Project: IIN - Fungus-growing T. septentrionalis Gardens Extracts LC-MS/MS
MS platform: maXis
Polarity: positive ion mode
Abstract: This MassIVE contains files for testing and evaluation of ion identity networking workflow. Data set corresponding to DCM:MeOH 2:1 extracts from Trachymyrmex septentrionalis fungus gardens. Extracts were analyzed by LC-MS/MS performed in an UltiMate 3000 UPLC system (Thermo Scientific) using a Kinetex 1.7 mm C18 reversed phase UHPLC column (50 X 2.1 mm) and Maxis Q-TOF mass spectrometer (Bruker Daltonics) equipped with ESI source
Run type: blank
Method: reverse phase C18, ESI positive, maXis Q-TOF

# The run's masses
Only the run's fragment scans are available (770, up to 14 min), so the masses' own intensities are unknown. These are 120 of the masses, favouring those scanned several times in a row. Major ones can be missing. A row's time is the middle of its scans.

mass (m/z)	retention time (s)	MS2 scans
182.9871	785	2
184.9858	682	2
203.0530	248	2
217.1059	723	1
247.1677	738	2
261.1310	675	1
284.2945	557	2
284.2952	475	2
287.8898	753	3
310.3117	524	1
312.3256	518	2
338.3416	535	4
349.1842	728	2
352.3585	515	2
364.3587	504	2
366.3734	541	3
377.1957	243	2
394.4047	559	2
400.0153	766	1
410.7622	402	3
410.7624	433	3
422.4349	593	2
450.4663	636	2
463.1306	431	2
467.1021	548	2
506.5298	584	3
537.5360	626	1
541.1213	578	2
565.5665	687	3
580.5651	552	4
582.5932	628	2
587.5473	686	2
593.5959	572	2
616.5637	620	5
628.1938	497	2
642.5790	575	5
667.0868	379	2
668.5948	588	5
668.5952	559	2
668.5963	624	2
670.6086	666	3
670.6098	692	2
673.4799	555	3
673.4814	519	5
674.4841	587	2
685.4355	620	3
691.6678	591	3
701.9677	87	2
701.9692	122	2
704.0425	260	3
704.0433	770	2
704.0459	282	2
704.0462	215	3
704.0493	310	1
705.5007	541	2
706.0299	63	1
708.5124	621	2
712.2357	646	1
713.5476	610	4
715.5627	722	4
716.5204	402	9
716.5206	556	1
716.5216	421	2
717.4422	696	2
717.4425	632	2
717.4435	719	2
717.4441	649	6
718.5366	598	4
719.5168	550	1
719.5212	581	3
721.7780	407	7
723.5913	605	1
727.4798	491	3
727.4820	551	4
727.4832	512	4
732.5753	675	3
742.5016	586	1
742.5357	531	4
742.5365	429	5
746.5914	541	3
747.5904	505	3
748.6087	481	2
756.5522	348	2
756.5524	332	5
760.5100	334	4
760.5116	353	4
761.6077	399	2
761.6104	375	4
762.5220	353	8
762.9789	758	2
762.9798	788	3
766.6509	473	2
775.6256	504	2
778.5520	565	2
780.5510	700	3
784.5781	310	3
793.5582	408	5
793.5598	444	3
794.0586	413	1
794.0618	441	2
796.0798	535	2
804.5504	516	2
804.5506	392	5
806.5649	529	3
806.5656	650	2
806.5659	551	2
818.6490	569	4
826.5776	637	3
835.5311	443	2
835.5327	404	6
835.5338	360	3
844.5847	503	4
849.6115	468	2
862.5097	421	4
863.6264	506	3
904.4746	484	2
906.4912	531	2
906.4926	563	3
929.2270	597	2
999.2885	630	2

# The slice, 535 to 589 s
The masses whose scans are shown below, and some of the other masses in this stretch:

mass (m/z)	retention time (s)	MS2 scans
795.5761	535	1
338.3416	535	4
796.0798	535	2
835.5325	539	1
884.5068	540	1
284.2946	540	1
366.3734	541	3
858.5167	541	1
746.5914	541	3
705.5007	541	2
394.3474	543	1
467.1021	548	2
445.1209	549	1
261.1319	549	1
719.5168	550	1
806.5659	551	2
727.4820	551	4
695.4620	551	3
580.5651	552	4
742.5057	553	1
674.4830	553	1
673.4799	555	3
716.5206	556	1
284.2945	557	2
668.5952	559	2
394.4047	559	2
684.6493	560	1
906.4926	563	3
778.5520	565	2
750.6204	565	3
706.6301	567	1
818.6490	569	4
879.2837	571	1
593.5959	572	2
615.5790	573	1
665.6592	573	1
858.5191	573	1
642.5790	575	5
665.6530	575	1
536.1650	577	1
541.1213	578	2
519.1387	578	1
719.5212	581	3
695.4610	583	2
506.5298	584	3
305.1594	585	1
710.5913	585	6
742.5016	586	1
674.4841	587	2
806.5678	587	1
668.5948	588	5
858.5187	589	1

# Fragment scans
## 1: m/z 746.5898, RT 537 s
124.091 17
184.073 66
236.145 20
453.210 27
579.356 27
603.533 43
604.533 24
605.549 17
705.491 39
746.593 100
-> No confident formula. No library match.

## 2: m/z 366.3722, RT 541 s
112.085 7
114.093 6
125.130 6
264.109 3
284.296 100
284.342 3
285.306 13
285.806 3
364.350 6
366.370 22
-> [M+H]+ of C24H47NO; probably N-cyclohexyloctadecanamide, CCCCCCCCCCCCCCCCCC(=O)NC1CCCCC1 or a near isomer. This scan alone may not settle the call. Estimated probability 0.71.
Annotated peaks: 114.093 C6H12NO+; 284.296 C18H38NO+; 366.370 precursor

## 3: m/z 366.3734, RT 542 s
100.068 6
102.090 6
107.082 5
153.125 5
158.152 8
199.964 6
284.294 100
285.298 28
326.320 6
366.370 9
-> Ion formula probably C24H48NO+. May be an in-source fragment. Estimated probability 0.53.
Annotated peaks: 102.090 C5H12NO+; 284.294 C18H38NO+; 366.370 precursor

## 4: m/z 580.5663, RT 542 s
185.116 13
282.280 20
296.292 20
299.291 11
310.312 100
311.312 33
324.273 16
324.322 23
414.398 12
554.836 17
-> Ion formula probably C37H74NO3+. Estimated probability 0.80.
Annotated peaks: 185.116 C10H17O3+; 282.280 C18H36NO+; 296.292 C19H38NO+; 310.312 C20H40NO+

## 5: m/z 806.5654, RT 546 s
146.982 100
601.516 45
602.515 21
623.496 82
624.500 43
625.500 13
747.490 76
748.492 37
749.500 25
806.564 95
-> Ion formula probably C44H82NNaO8P+. Estimated probability 0.74. Class: Glycerophospholipids.
Annotated peaks: 146.982 C2H5NaO4P+; 747.490 C41H73NaO8P+; 806.564 precursor

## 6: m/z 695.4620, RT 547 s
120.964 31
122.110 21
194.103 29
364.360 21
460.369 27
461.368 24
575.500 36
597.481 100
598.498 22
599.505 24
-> Ion formula probably C37H69NaO8P+. This scan alone may not settle the call.

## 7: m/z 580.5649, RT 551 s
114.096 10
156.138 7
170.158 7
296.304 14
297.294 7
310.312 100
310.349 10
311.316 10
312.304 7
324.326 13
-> Ion formula probably C37H74NO3+. Estimated probability 0.63.
Annotated peaks: 156.138 C9H18NO+; 310.312 C20H40NO+; 324.326 C21H42NO+

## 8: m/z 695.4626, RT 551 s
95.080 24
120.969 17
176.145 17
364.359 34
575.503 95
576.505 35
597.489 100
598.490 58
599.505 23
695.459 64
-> Likely the lipid PA 34:2 (C37H69O8P, [M+Na]+). Estimated probability 0.75.
Annotated peaks: 120.969 C2H2O4P+; 575.503 C35H68NaO4+; 597.489 C37H66NaO4+; 599.505 C37H68NaO4+; 695.459 precursor

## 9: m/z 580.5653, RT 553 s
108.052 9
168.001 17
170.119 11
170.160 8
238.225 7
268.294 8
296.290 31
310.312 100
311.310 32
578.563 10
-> Likely the lipid Cer 37:1;O2 (C37H73NO3, [M+H]+). Estimated probability 0.74.
Annotated peaks: 310.312 C20H40NO+

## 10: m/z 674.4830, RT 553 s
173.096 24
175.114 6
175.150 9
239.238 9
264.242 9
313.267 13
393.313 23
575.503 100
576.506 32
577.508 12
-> Likely the lipid PA 34:2 (C37H69O8P, [M+H]+). The selected precursor is its M+1 isotope peak. Estimated probability 0.78.

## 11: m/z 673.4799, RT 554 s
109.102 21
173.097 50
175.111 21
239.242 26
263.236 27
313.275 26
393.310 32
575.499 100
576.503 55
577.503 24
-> Ion C37H70O8P+, likely [M+H]+ of C37H69O8P; structure open. Estimated probability 0.97. Class: Glycerophospholipids.
Annotated peaks: 109.102 C8H13+; 173.097 C12H13O+; 175.111 C12H15O+; 263.236 C18H31O+; 313.275 C19H37O3+; 393.310 C21H46O4P+; 575.499 C37H67O4+

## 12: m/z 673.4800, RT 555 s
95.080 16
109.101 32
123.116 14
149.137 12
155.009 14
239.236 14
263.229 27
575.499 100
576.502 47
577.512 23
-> Ion C37H70O8P+, likely [M+H]+ of C37H69O8P; structure open. Estimated probability 0.88. Class: Glycerophospholipids.
Annotated peaks: 109.101 C8H13+; 123.116 C9H15+; 155.009 C3H8O5P+; 239.236 C16H31O+; 575.499 C37H67O4+

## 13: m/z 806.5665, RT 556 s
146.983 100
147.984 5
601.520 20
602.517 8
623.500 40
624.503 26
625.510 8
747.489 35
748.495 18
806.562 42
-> Ion formula probably C44H82NNaO8P+. Estimated probability 0.74. Class: Glycerophospholipids.
Annotated peaks: 747.489 C41H73NaO8P+; 806.562 precursor

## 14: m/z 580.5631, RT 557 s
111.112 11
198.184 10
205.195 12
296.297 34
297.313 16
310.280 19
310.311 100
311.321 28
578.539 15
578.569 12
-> A weak lead: Cer 37:1;O2, C37H73NO3, [M+H]+. This scan alone may not settle the call. Estimated probability 0.69.
Annotated peaks: 198.184 C12H24NO+; 205.195 C15H25+; 296.297 C19H38NO+; 297.313 C20H41O+; 310.311 C20H40NO+

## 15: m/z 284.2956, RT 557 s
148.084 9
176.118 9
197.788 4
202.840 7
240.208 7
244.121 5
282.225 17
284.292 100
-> Ion formula probably C18H38NO+.

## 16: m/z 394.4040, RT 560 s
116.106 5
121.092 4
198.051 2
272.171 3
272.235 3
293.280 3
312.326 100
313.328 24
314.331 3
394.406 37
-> Ion C26H52NO+, likely [M+H]+ of C26H51NO; structure open. Estimated probability 0.93. Class: Fatty Acyls.
Annotated peaks: 116.106 C6H14NO+; 312.326 C20H42NO+; 394.406 precursor
Structure candidates for C26H51NO [M+H]+, most likely first: CCCCCCCCCCCCCCCCCCCC(=O)NC1CCCCC1 (in silico) 0.17; none of these 0.83

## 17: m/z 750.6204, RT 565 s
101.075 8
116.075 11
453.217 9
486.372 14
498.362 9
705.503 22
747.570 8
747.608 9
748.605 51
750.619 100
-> Ion formula probably C45H84NO7+. This scan alone may not settle the call.

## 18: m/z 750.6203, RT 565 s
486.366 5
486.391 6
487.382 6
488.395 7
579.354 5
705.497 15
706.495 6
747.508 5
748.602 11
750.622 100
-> Ion formula probably C45H84NO7+. This scan alone may not settle the call.

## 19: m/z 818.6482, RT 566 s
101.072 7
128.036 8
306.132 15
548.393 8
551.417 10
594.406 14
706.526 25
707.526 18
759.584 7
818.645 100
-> Fragments with one fitting formula: 101.072 C4H9N2O+. No confident formula. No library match.

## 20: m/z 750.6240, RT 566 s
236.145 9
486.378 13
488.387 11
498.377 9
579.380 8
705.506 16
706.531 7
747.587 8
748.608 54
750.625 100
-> Ion formula probably C45H84NO7+.

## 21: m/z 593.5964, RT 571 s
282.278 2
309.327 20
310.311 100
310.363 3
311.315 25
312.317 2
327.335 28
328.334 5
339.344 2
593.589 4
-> [M+H]+ of C38H76N2O2; probably CCCCCCCCCCCCCCCCCC(=O)NCCNC(=O)CCCCCCCCCCCCCCCCC or a near isomer. Estimated probability 0.75. Class: Fatty Acyls.
Annotated peaks: 309.327 C20H41N2+; 310.311 C20H40NO+; 327.335 C20H43N2O+

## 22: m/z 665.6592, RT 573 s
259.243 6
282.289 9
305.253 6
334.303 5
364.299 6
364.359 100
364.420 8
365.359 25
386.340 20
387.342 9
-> Tentative formulas, best first: C42H85N2O3+, score 0.16. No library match.

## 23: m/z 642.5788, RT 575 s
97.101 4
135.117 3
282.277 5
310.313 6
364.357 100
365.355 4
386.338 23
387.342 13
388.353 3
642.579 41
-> Tentative formulas, best first: C37H76N3O5+, score 0.25. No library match.

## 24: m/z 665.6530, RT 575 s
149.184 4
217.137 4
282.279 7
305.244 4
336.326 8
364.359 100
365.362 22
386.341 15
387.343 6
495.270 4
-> Tentative formulas, best first: C42H85N2O3+, score 0.22. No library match.

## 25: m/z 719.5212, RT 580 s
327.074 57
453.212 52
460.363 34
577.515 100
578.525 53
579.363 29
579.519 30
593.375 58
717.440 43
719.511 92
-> Ion formula probably C39H76O9P+. This scan alone may not settle the call.

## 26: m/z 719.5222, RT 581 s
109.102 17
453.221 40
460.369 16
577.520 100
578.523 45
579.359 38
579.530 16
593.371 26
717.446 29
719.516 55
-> Tentatively CCCCCCC=CCCCCCCCCCC(=O)OC(COC(=O)CCCCCCCCCCCCCCC)COP(=O)(O)OCCO or a related isomer (C39H75O9P, [M+H]+). Estimated probability 0.70. Class: Glycerophospholipids.
Annotated peaks: 109.102 C8H13+; 453.221 C20H38O9P+; 577.520 C37H69O4+; 719.516 precursor

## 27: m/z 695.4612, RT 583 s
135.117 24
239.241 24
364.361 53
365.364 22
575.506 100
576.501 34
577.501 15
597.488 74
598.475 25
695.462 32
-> Ion formula probably C37H69NaO8P+.

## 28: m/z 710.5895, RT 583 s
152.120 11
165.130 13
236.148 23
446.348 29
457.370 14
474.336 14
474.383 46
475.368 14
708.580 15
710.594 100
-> Level 3: DGTS 32:1 | C42H79NO7 | [M+H]+.
Annotated peaks: 236.148 C10H22NO5+; 446.348 C24H48NO6+; 710.594 precursor

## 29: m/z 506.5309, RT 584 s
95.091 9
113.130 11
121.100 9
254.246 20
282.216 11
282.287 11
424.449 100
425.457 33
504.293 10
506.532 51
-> Tentative formulas, best first: C34H68NO+, score 0.43. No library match.

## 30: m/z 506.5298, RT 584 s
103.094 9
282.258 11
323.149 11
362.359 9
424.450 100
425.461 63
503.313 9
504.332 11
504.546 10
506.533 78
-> Tentative formulas, best first: C34H68NO+, score 0.18. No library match.

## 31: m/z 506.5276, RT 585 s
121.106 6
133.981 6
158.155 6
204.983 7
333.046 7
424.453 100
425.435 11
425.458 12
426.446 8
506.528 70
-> Fragments with one fitting formula: 158.155 C9H20NO+. Tentative formulas, best first: C34H68NO+, score 0.15. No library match.

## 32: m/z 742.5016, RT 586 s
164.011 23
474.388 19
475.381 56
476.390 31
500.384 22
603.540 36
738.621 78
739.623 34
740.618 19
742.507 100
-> No confident formula. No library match.

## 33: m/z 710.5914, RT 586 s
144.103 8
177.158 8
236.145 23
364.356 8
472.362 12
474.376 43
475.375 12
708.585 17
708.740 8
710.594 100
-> Ion formula probably C42H80NO7+. Estimated probability 0.74.
Annotated peaks: 144.103 C7H14NO2+; 236.145 C17H18N+; 364.356 C24H46NO+; 472.362 C26H50NO6+; 474.376 C26H52NO6+; 710.594 precursor

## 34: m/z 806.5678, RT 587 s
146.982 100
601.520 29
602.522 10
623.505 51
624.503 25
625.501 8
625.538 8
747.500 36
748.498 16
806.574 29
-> Ion formula probably C44H82NNaO8P+. Estimated probability 0.74. Class: Glycerophospholipids.
Annotated peaks: 146.982 C2H5NaO4P+; 806.574 precursor

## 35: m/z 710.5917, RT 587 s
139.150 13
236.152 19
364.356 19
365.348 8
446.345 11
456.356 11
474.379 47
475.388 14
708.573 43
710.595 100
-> Ion formula probably C42H80NO7+.

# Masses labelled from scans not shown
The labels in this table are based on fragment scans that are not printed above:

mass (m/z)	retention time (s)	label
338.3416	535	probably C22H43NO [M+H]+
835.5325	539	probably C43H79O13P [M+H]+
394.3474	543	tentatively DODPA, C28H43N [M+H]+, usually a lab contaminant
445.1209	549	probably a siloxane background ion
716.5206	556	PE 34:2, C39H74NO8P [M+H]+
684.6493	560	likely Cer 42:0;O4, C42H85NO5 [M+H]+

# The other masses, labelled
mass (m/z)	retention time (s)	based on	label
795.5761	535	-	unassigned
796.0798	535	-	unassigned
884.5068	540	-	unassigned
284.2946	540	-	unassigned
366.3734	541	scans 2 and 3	likely N-cyclohexyloctadecanamide or an isomer, C24H47NO [M+H]+, usually a lab contaminant
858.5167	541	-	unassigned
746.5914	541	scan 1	unassigned
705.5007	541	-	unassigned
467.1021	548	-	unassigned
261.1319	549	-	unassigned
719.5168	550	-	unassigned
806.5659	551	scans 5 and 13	tentatively C44H82NNaO8P+
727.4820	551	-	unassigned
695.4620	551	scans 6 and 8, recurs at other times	likely PA 34:2, C37H69O8P [M+Na]+ (perhaps background, or a peak's tail)
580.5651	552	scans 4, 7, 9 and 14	likely Cer 37:1;O2, C37H73NO3 [M+H]+
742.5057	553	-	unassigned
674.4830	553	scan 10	perhaps an isotope peak of C37H70O8P+
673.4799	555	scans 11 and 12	probably C37H69O8P [M+H]+
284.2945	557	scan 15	tentatively C18H38NO+
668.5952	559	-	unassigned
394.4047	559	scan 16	probably C26H51NO [M+H]+
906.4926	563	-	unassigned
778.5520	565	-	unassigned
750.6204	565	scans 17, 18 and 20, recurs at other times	tentatively C45H84NO7+ (perhaps background, or a peak's tail)
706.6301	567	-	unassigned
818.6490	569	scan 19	unassigned
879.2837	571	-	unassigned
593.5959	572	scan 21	likely CCCCCCCCCCCCCCCCCC(=O)NCCNC(=O)CCCCCCCCCCCCCCCCC or an isomer, C38H76N2O2 [M+H]+, usually a lab contaminant
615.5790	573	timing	probably [M+Na]+ of the molecule that gives 593.5959 (C38H76N2O2), usually a lab contaminant
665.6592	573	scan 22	unassigned
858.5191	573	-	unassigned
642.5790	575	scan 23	unassigned
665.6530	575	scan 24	unassigned
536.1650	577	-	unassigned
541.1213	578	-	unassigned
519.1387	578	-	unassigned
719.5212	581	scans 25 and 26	tentatively CCCCCCC=CCCCCCCCCCC(=O)OC(COC(=O)CCCCCCCCCCCCCCC)COP(=O)(O)OCCO or an isomer, C39H75O9P [M+H]+
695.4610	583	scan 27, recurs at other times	tentatively C37H69NaO8P+ (perhaps background, or a peak's tail)
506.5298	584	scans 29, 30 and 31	unassigned
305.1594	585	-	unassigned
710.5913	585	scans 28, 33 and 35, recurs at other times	DGTS 32:1, C42H79NO7 [M+H]+ (perhaps background, or a peak's tail)
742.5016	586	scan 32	unassigned
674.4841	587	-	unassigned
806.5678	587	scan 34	tentatively C44H82NNaO8P+
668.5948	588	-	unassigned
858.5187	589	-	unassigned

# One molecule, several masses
- At 572 s, 2 masses probably come from one molecule, likely CCCCCCCCCCCCCCCCCC(=O)NCCNC(=O)CCCCCCCCCCCCCCCCC or an isomer (C38H76N2O2), usually a lab contaminant: 593.5959 [M+H]+ and 615.5790 [M+Na]+.